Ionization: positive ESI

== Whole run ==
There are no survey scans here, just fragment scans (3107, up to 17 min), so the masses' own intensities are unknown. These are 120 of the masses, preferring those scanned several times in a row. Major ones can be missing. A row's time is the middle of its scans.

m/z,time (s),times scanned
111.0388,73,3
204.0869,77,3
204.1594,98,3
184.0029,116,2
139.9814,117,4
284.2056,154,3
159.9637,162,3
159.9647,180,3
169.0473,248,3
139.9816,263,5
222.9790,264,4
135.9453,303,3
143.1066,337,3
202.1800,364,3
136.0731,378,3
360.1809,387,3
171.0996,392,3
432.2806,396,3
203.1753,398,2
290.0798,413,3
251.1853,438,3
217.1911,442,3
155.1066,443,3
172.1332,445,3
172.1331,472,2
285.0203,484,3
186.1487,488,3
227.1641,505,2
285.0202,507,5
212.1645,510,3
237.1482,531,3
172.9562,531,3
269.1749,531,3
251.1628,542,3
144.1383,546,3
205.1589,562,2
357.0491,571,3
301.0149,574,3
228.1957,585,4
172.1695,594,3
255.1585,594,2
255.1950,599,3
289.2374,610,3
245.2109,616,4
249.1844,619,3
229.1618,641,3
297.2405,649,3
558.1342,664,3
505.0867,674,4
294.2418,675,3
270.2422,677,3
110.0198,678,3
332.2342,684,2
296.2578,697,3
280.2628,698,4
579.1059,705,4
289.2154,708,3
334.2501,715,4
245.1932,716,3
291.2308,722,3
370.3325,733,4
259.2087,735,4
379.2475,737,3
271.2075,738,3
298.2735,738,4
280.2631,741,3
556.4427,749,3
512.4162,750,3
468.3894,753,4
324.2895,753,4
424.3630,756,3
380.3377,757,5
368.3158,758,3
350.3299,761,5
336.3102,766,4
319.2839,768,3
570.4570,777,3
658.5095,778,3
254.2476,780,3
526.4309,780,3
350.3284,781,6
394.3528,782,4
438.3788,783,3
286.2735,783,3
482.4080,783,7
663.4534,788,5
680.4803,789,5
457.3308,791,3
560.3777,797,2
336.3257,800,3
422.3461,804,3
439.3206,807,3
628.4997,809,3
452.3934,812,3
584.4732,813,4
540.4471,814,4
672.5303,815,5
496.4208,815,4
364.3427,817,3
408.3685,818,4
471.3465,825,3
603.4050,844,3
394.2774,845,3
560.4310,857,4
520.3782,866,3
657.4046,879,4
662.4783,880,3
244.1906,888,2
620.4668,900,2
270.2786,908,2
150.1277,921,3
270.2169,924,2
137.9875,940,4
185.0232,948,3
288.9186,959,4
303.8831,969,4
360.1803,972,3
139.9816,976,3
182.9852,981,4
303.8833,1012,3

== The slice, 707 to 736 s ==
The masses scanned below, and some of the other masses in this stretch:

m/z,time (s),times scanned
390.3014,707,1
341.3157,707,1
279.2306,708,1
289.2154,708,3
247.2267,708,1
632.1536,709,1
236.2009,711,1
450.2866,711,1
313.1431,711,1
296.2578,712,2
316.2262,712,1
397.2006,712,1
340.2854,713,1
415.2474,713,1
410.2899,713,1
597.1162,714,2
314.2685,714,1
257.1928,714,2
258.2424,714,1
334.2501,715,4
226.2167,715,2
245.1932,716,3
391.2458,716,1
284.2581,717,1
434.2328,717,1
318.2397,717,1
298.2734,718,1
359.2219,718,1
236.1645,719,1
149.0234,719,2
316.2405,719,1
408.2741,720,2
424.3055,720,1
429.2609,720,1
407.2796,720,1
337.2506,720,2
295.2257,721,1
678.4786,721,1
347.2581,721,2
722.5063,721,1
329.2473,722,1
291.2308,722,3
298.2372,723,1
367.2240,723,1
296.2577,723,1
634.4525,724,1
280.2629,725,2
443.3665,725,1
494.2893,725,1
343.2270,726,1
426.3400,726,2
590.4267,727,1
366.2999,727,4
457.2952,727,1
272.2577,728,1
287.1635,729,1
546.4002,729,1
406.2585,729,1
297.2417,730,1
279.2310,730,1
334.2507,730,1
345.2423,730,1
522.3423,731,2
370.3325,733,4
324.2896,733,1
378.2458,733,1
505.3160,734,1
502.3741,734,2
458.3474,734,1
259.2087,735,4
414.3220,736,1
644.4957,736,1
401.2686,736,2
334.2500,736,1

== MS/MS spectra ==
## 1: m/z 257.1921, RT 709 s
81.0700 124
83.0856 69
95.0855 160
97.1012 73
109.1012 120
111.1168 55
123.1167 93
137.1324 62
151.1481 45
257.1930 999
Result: C15H29OS+; most likely C15H28OS as [M+H]+. No structure assigned. Confidence 0.90.
Peak assignments: 257.1930: C15H29OS+ precursor; 151.1481: C11H19+; 137.1324: C10H17+; 123.1167: C9H15+; 111.1168: C8H15+; 109.1012: C8H13+; 97.1012: C7H13+; 95.0855: C7H11+; 83.0856: C6H11+; 81.0700: C6H9+

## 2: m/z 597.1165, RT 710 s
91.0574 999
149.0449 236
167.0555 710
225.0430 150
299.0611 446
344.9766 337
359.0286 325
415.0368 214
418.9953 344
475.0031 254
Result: Likely siloxane background ion. Confidence 0.95.

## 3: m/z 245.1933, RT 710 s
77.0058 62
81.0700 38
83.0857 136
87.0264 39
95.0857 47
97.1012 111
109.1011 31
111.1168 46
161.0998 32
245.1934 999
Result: C14H29OS+; most likely C14H28OS as [M+H]+. No structure assigned. Confidence 0.90.
Peak assignments: 245.1934: C14H29OS+ precursor; 161.0998: C8H17OS+ (loss of C6H12); 111.1168: C8H15+; 109.1011: C8H13+; 97.1012: C7H13+; 95.0857: C7H11+; 87.0264: C4H7S+; 83.0857: C6H11+; 81.0700: C6H9+; 77.0058: C2H5OS+

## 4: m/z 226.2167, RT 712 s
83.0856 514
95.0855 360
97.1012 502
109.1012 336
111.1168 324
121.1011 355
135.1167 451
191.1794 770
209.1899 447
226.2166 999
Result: Tentative composition C14H28NO+. Confidence 0.85.
Peak assignments: 226.2166: C14H28NO+ precursor; 209.1899: C14H25O+ (loss of NH3); 191.1794: C14H23+ (loss of H2O + NH3); 121.1011: C9H13+; 111.1168: C8H15+; 109.1012: C8H13+; 97.1012: C7H13+; 95.0855: C7H11+; 83.0856: C6H11+

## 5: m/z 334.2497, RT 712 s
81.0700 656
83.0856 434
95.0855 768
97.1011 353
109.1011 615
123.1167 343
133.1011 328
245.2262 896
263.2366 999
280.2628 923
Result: Small ions: 133.1011 C10H13+, 123.1167 C9H15+, 109.1011 C8H13+, 97.1011 C7H13+, 95.0855 C7H11+, 83.0856 C6H11+, 81.0700 C6H9+.

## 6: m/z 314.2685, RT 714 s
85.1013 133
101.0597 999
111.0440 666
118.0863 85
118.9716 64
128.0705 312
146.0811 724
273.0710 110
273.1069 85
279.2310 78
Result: Ion formula C18H36NO3+; adduct and structure open. Confidence 0.99.
Chance of each structure for C18H35NO3 [M+H]+: CCCCCCCCCCCCOC(=O)CCCCC(N)=O (in silico) (12%); something else (88%)
Peak assignments: 279.2310: C18H31O2+ (loss of H2O + NH3); 146.0811: C6H12NO3+; 128.0705: C6H10NO2+; 118.0863: C5H12NO2+; 111.0440: C6H7O2+; 101.0597: C5H9O2+; 85.1013: C6H13+

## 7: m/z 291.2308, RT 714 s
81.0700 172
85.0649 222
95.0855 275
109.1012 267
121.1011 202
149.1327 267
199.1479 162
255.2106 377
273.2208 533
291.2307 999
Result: C19H31O2+; most likely C19H30O2 as [M+H]+. No structure assigned. Confidence 0.84.
Chance of each structure for C19H30O2 [M+H]+: CC12CCC3C(CCC4CCCCC43C)C1CC(=O)OC2 (7%); CC12CCCCC1CCC1C2CCC2(C)C(=O)CCC12O (6%); something else (87%)
Peak assignments: 291.2307: C19H31O2+ precursor; 273.2208: C19H29O+ (loss of H2O); 255.2106: C19H27+ (loss of 2 H2O); 149.1327: C11H17+; 121.1011: C9H13+; 109.1012: C8H13+; 95.0855: C7H11+; 85.0649: C5H9O+; 81.0700: C6H9+

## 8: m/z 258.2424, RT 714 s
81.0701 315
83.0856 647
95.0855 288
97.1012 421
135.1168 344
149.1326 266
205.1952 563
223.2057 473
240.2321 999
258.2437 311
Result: Ion formula C15H32NO2+; adduct and structure open. Confidence 1.00.
Peak assignments: 258.2437: C15H32NO2+ precursor; 240.2321: C15H30NO+ (loss of H2O); 223.2057: C15H27O+ (loss of H2O + NH3); 205.1952: C15H25+ (loss of 2 H2O + NH3); 135.1168: C10H15+; 97.1012: C7H13+; 95.0855: C7H11+; 83.0856: C6H11+; 81.0701: C6H9+

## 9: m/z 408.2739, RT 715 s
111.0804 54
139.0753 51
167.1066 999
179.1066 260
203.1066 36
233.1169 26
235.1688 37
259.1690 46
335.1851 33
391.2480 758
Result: C23H38NO5+; most likely C23H34O5 as [M+NH4]+. No structure assigned. Confidence 0.99.
Peak assignments: 391.2480: C23H35O5+ (loss of NH3); 259.1690: C17H23O2+; 179.1066: C11H15O2+; 167.1066: C10H15O2+; 139.0753: C8H11O2+; 111.0804: C7H11O+

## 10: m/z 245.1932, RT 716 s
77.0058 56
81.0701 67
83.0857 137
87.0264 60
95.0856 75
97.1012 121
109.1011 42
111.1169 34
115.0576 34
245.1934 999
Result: C14H29OS+; most likely C14H28OS as [M+H]+. No structure assigned. Confidence 0.88.
Peak assignments: 245.1934: C14H29OS+ precursor; 115.0576: C6H11S+; 111.1169: C8H15+; 109.1011: C8H13+; 97.1012: C7H13+; 95.0856: C7H11+; 87.0264: C4H7S+; 83.0857: C6H11+; 81.0701: C6H9+; 77.0058: C2H5OS+

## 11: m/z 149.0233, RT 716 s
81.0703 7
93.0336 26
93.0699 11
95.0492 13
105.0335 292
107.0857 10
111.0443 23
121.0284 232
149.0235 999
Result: Ion formula C8H5O3+; adduct and structure open. Confidence 1.00.
Peak assignments: 149.0235: C8H5O3+ precursor; 121.0284: C7H5O2+ (loss of CO); 105.0335: C7H5O+ (loss of CO2); 93.0336: C6H5O+ (loss of C2O2)

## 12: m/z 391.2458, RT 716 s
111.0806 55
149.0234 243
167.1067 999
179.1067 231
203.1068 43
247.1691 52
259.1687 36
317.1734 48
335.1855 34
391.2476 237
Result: Tentative composition C21H36NaO5+. This ion alone may not settle the call. Confidence 0.55.
Peak assignments: 391.2476: C21H36NaO5+ precursor; 317.1734: C17H26NaO4+ (loss of C4H10O); 247.1691: C16H23O2+; 203.1068: C13H15O2+; 179.1067: C11H15O2+; 167.1067: C10H15O2+; 149.0234: C8H5O3+; 111.0806: C7H11O+

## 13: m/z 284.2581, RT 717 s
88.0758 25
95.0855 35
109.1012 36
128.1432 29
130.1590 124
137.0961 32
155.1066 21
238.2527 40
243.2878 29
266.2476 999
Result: C17H34NO2+; most likely C17H33NO2 as [M+H]+. No structure assigned. Confidence 0.89.
Peak assignments: 266.2476: C17H32NO+ (loss of H2O); 130.1590: C8H20N+

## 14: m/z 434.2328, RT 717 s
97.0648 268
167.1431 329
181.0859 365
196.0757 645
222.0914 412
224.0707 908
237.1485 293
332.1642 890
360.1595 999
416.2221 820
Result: Ion formula C27H32NO4+; adduct and structure open. Confidence 0.98.
Peak assignments: 416.2221: C27H30NO3+ (loss of H2O); 360.1595: C23H22NO3+ (loss of C4H10O); 332.1642: C22H22NO2+; 237.1485: C14H21O3+; 224.0707: C14H10NO2+; 222.0914: C15H12NO+; 196.0757: C13H10NO+; 181.0859: C10H13O3+; 167.1431: C11H19O+; 97.0648: C6H9O+

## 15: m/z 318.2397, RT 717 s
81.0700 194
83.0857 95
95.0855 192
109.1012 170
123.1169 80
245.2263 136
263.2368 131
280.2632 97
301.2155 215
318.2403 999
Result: Tentative composition C18H33NNaO2+. This ion alone may not settle the call. Confidence 0.90.
Peak assignments: 318.2403: C18H33NNaO2+ precursor; 263.2368: C18H31O+ (loss of H2NNaO); 245.2263: C18H29+; 123.1169: C9H15+; 109.1012: C8H13+; 95.0855: C7H11+; 83.0857: C6H11+; 81.0700: C6H9+

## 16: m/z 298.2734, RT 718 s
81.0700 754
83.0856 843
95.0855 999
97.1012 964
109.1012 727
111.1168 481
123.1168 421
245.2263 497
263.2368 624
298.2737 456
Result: Ion formula C18H36NO2+; adduct and structure open. Confidence 1.00. Likely class: Fatty Acyls.
Peak assignments: 298.2737: C18H36NO2+ precursor; 263.2368: C18H31O+ (loss of H2O + NH3); 245.2263: C18H29+ (loss of 2 H2O + NH3); 123.1168: C9H15+; 111.1168: C8H15+; 109.1012: C8H13+; 97.1012: C7H13+; 95.0855: C7H11+; 83.0856: C6H11+; 81.0700: C6H9+

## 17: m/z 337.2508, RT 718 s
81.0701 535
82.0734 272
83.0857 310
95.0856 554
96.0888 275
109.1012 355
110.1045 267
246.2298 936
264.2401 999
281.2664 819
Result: Small ions: 109.1012 C8H13+, 95.0856 C7H11+, 83.0857 C6H11+, 81.0701 C6H9+.

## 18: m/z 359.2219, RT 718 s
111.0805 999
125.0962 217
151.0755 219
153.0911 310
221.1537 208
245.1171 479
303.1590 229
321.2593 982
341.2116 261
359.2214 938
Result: C22H31O4+; most likely C22H30O4 as [M+H]+. No structure assigned. Confidence 0.84.
Peak assignments: 359.2214: C22H31O4+ precursor; 341.2116: C22H29O3+ (loss of H2O); 303.1590: C18H23O4+ (loss of C4H8); 245.1171: C15H17O3+; 221.1537: C14H21O2+; 153.0911: C9H13O2+; 151.0755: C9H11O2+; 125.0962: C8H13O+; 111.0805: C7H11O+

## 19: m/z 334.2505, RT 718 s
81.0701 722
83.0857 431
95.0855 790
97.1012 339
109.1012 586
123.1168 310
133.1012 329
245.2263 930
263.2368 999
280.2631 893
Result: Small ions: 133.1012 C10H13+, 123.1168 C9H15+, 109.1012 C8H13+, 97.1012 C7H13+, 95.0855 C7H11+, 83.0857 C6H11+, 81.0701 C6H9+.

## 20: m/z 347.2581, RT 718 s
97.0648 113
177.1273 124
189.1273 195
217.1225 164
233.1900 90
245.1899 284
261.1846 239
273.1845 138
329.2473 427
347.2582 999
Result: Ion formula C22H35O3+; adduct and structure open. Confidence 0.99.
Peak assignments: 347.2582: C22H35O3+ precursor; 329.2473: C22H33O2+ (loss of H2O); 273.1845: C18H25O2+ (loss of C4H10O); 261.1846: C17H25O2+ (loss of C5H10O); 245.1899: C17H25O+; 233.1900: C16H25O+; 217.1225: C14H17O2+; 189.1273: C13H17O+; 177.1273: C12H17O+; 97.0648: C6H9O+

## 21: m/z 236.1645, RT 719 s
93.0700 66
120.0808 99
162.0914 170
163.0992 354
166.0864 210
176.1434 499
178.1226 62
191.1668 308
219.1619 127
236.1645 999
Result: C14H22NO2+; most likely C14H21NO2 as [M+H]+. No structure assigned. Confidence 0.94.
Peak assignments: 236.1645: C14H22NO2+ precursor; 219.1619: C14H21NO+•; 191.1668: C13H21N+•; 178.1226: C11H16NO+ (loss of C3H6O); 176.1434: C12H18N+ (loss of C2H4O2); 166.0864: C9H12NO2+ (loss of C5H10); 163.0992: C10H13NO+•; 162.0914: C10H12NO+ (loss of C4H10O); 120.0808: C8H10N+; 93.0700: C7H9+

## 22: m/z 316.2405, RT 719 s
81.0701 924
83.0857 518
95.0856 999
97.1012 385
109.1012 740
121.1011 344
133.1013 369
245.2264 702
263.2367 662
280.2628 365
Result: Precursor loses HCl to 280.2628. Small ions: 109.1012 C8H13+, 97.1012 C7H13+, 95.0856 C7H11+, 83.0857 C6H11+, 81.0701 C6H9+.

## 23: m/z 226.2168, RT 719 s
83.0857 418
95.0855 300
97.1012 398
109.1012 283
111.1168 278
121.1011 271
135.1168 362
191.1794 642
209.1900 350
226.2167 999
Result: Tentative composition C14H28NO+. Confidence 0.85.
Peak assignments: 226.2167: C14H28NO+ precursor; 209.1900: C14H25O+ (loss of NH3); 191.1794: C14H23+ (loss of H2O + NH3); 121.1011: C9H13+; 111.1168: C8H15+; 109.1012: C8H13+; 97.1012: C7H13+; 95.0855: C7H11+; 83.0857: C6H11+

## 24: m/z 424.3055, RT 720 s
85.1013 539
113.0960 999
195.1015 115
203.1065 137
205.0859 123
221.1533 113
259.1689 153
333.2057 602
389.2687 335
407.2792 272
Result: C24H42NO5+; most likely C24H38O5 as [M+NH4]+. No structure assigned. Confidence 0.98.
Peak assignments: 407.2792: C24H39O5+ (loss of NH3); 389.2687: C24H37O4+ (loss of H2O + NH3); 221.1533: C14H21O2+; 205.0859: C12H13O3+; 203.1065: C13H15O2+; 195.1015: C11H15O3+; 113.0960: C7H13O+; 85.1013: C6H13+

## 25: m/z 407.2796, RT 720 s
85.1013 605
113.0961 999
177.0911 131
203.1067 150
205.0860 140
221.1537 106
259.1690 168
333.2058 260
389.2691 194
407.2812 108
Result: Elutes with scan 24, and the two masses fit one molecule, C24H38O5, as [M+NH4]+ there and [M+H]+ here. That would make the ion C24H39O5+.
Peak assignments: 407.2812: C24H39O5+ precursor; 389.2691: C24H37O4+ (loss of H2O); 333.2058: C20H29O4+ (loss of C4H10O); 259.1690: C17H23O2+; 221.1537: C14H21O2+; 205.0860: C12H13O3+; 203.1067: C13H15O2+; 177.0911: C11H13O2+; 113.0961: C7H13O+; 85.1013: C6H13+

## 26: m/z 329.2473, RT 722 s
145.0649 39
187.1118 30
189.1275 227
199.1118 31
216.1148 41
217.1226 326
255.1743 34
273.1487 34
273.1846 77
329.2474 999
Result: Ion formula C22H33O2+; adduct and structure open. Confidence 0.95.
Peak assignments: 329.2474: C22H33O2+ precursor; 273.1846: C18H25O2+ (loss of C4H8); 255.1743: C18H23O+ (loss of C4H10O); 217.1226: C14H17O2+; 216.1148: C14H16O2+•; 199.1118: C14H15O+; 189.1275: C13H17O+; 187.1118: C13H15O+; 145.0649: C10H9O+

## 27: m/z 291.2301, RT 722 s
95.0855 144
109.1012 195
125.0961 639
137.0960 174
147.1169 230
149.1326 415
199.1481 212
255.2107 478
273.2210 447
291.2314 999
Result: Ion formula C19H31O2+; adduct and structure open. Possibly formed in the source. Confidence 1.00.
Peak assignments: 291.2314: C19H31O2+ precursor; 273.2210: C19H29O+ (loss of H2O); 255.2107: C19H27+ (loss of 2 H2O); 149.1326: C11H17+; 147.1169: C11H15+; 137.0960: C9H13O+; 125.0961: C8H13O+; 109.1012: C8H13+; 95.0855: C7H11+

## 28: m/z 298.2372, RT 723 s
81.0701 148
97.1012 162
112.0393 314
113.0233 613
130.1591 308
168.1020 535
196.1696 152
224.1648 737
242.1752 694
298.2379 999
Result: C17H32NO3+; most likely C17H31NO3 as [M+H]+. No structure assigned. Confidence 0.89. Likely class: Fatty Acyls.
Peak assignments: 298.2379: C17H32NO3+ precursor; 242.1752: C13H24NO3+ (loss of C4H8); 224.1648: C13H22NO2+ (loss of C4H10O); 196.1696: C12H22NO+; 168.1020: C9H14NO2+; 130.1591: C8H20N+; 113.0233: C5H5O3+; 112.0393: C5H6NO2+; 97.1012: C7H13+; 81.0701: C6H9+

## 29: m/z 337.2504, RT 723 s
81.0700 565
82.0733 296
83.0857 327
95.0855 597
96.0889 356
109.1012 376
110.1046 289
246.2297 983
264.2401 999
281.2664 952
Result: Small ions: 109.1012 C8H13+, 95.0855 C7H11+, 83.0857 C6H11+, 81.0700 C6H9+.

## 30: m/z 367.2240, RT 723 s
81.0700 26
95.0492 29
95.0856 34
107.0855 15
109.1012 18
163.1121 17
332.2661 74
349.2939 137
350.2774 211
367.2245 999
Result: Ion formula C22H32NaO3+; adduct and structure open. This ion alone may not settle the call.

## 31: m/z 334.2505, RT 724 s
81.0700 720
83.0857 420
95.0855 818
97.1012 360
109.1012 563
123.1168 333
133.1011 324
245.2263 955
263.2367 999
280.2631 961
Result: Small ions: 133.1011 C10H13+, 123.1168 C9H15+, 109.1012 C8H13+, 97.1012 C7H13+, 95.0855 C7H11+, 83.0857 C6H11+, 81.0700 C6H9+.

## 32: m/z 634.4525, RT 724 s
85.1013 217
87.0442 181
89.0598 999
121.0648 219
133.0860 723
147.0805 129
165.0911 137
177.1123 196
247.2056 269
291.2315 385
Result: Level 2: Nonoxynol-9 | C33H60O10 | [M+NH4]+ | CCCCCCCCCc1ccc(OCCOCCOCCOCCOCCOCCOCCOCCOCCO)cc1. Compound class: Benzenoids > Phenol ethers.
Peak assignments: 291.2315: C19H31O2+; 247.2056: C17H27O+; 177.1123: C8H17O4+; 165.0911: C10H13O2+; 147.0805: C10H11O+; 133.0860: C6H13O3+; 121.0648: C8H9O+; 89.0598: C4H9O2+; 87.0442: C4H7O2+; 85.1013: C6H13+

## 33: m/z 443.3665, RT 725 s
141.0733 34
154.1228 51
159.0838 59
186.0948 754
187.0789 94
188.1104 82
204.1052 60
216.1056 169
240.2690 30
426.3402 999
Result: Precursor loses NH3 to 426.3402. Tentative formulas, best first: C25H51N2O2S+, score 0.65. If right, neutral C25H50N2O2S, [M+H]+. Assuming C25H51N2O2S+: fragment formulas: 426.3402 C25H48NO2S+, 216.1056 C10H18NO2S+, 204.1052 C9H18NO2S+, 188.1104 C9H18NOS+, 187.0789 C9H15O2S+, 186.0948 C9H16NOS+, 159.0838 C8H15OS+, 154.1228 C9H16NO+.

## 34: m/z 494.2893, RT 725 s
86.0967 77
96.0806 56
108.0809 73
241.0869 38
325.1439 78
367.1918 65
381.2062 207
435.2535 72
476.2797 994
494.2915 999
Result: Tentative composition C30H40NO5+. Confidence 0.80.
Peak assignments: 494.2915: C30H40NO5+ precursor; 476.2797: C30H38NO4+ (loss of H2O); 435.2535: C28H35O4+ (loss of C2H5NO); 381.2062: C24H29O4+; 367.1918: C23H27O4+; 325.1439: C20H21O4+; 108.0809: C7H10N+; 96.0806: C6H10N+; 86.0967: C5H12N+

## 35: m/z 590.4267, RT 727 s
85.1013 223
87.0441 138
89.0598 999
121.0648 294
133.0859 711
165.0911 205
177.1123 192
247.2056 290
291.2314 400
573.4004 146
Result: [M+NH4]+ of C31H56O9; a weak lead is CCCCCCCCCc1ccc(OCCOCCOCCOCCOCCOCCOCCOCCO)cc1 or something close to it. Confidence 0.52. Likely class: Phenol ethers.
Chance of each structure for C31H56O9 [M+NH4]+: CCCCCCCCCc1ccc(OCCOCCOCCOCCOCCOCCOCCOCCO)cc1 (30%); CCCCCCC(C)(C)c1ccc(OCCOCCOCCOCCOCCOCCOCCOCCO)cc1 (20%); something else (50%)
Peak assignments: 573.4004: C31H57O9+ (loss of NH3); 291.2314: C19H31O2+; 247.2056: C17H27O+; 165.0911: C10H13O2+; 121.0648: C8H9O+; 87.0441: C4H7O2+; 85.1013: C6H13+

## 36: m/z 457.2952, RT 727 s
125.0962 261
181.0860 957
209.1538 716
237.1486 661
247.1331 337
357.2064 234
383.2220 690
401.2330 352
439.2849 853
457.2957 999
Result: Ion formula C28H41O5+; adduct and structure open. Confidence 0.99.
Peak assignments: 457.2957: C28H41O5+ precursor; 439.2849: C28H39O4+ (loss of H2O); 401.2330: C24H33O5+ (loss of C4H8); 383.2220: C24H31O4+ (loss of C4H10O); 357.2064: C22H29O4+; 247.1331: C15H19O3+; 237.1486: C14H21O3+; 209.1538: C13H21O2+; 181.0860: C10H13O3+; 125.0962: C8H13O+

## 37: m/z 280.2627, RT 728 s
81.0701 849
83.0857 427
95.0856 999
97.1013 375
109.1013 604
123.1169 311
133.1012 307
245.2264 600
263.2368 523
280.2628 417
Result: Ion formula C18H34NO+; adduct and structure open. Confidence 0.99.
Peak assignments: 280.2628: C18H34NO+ precursor; 263.2368: C18H31O+ (loss of NH3); 245.2264: C18H29+ (loss of H2O + NH3); 133.1012: C10H13+; 123.1169: C9H15+; 109.1013: C8H13+; 97.1013: C7H13+; 95.0856: C7H11+; 83.0857: C6H11+; 81.0701: C6H9+

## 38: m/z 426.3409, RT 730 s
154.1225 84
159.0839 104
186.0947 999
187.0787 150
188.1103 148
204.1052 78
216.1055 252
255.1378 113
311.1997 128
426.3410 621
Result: Tentative formulas, best first: C25H48NO2S+, score 0.69. If right, neutral C25H47NO2S, [M+H]+. Assuming C25H48NO2S+: peaks explained: 216.1055 C10H18NO2S+, 204.1052 C9H18NO2S+, 188.1103 C9H18NOS+, 187.0787 C9H15O2S+, 186.0947 C9H16NOS+, 159.0839 C8H15OS+, 154.1225 C9H16NO+.

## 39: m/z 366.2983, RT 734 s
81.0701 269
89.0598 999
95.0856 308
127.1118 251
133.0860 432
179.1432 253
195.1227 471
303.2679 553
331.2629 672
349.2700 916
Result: Tentative composition C22H40NO3+. This scan alone may not settle the call. Confidence 0.75.
Peak assignments: 331.2629: C22H35O2+ (loss of H2O + NH3); 303.2679: C21H35O+ (loss of CH5NO2); 179.1432: C12H19O+; 127.1118: C8H15O+; 95.0856: C7H11+; 81.0701: C6H9+

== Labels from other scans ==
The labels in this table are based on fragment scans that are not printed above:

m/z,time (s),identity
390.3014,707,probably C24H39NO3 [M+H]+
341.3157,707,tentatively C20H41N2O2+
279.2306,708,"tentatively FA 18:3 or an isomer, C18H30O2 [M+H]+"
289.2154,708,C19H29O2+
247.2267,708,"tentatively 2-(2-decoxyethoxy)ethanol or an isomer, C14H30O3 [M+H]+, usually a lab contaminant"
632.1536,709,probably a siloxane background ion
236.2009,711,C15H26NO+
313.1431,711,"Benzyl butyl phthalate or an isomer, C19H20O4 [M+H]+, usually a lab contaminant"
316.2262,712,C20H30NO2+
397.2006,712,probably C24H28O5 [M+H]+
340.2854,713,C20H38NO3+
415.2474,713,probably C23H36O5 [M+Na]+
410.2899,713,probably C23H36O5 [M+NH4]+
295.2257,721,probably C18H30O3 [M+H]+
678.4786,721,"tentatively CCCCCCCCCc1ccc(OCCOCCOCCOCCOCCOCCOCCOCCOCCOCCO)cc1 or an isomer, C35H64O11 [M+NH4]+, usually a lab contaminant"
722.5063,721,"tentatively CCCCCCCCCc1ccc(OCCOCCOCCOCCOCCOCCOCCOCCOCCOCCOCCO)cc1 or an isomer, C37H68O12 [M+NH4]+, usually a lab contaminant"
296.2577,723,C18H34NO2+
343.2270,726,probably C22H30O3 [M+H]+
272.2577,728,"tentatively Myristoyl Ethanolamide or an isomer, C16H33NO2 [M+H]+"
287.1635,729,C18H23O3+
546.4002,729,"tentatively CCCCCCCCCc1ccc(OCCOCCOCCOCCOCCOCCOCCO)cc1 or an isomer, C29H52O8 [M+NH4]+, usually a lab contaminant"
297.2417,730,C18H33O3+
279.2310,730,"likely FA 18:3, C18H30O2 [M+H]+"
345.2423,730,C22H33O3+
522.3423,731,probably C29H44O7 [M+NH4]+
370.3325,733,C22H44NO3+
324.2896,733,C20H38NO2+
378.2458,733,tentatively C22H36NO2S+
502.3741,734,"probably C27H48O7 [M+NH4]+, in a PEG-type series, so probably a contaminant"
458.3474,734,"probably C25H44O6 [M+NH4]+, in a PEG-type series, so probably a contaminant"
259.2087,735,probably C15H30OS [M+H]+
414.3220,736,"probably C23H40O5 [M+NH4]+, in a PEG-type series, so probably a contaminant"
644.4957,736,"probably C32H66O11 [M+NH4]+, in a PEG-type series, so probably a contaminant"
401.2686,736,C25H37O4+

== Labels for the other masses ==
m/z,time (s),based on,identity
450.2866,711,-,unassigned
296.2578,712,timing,probably [M+NH4]+ of the molecule that gives 279.2306 (tentatively FA 18:3 or an isomer)
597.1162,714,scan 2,probably a siloxane background ion
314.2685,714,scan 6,C18H36NO3+
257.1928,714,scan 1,probably C15H28OS [M+H]+
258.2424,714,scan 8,C15H32NO2+
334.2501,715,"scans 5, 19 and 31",unassigned
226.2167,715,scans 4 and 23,tentatively C14H28NO+
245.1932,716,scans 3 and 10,probably C14H28OS [M+H]+
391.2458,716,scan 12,tentatively C21H36NaO5+
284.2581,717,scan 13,probably C17H33NO2 [M+H]+
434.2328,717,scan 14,C27H32NO4+
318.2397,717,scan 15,tentatively C18H33NNaO2+
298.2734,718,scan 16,C18H36NO2+
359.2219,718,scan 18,probably C22H30O4 [M+H]+
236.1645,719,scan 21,probably C14H21NO2 [M+H]+
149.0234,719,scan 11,C8H5O3+
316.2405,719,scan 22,unassigned
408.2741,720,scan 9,probably C23H34O5 [M+NH4]+
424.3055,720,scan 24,probably C24H38O5 [M+NH4]+
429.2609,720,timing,probably [M+Na]+ of the molecule that gives 424.3055 (C24H38O5)
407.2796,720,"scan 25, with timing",probably [M+H]+ of the molecule that gives 424.3055 (C24H38O5)
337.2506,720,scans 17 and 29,unassigned
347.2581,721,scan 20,C22H35O3+
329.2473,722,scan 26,C22H33O2+
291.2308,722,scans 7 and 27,probably C19H30O2 [M+H]+
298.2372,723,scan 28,probably C17H31NO3 [M+H]+
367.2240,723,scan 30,probably C22H32NaO3+
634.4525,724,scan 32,"putatively Nonoxynol-9, C33H60O10 [M+NH4]+, usually a lab contaminant"
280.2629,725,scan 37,C18H34NO+
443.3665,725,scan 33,unassigned
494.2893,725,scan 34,tentatively C30H40NO5+
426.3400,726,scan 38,unassigned
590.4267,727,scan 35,"tentatively CCCCCCCCCc1ccc(OCCOCCOCCOCCOCCOCCOCCOCCO)cc1 or an isomer, C31H56O9 [M+NH4]+, usually a lab contaminant"
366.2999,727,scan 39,tentatively C22H40NO3+
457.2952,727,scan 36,C28H41O5+
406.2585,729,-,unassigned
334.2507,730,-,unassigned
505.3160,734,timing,probably [M+H]+ of the molecule that gives 522.3423 (C29H44O7)
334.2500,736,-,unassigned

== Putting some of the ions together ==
- At 708 s, 2 masses probably come from one molecule, tentatively FA 18:3 or an isomer (C18H30O2): 279.2306 [M+H]+ and 296.2578 [M+NH4]+.
- At 720 s, 3 masses probably come from one molecule, C24H38O5: 424.3055 [M+NH4]+, 407.2796 [M+H]+ and 429.2609 [M+Na]+.
- At 731 s, 2 masses probably come from one molecule, C29H44O7: 522.3423 [M+NH4]+ and 505.3160 [M+H]+.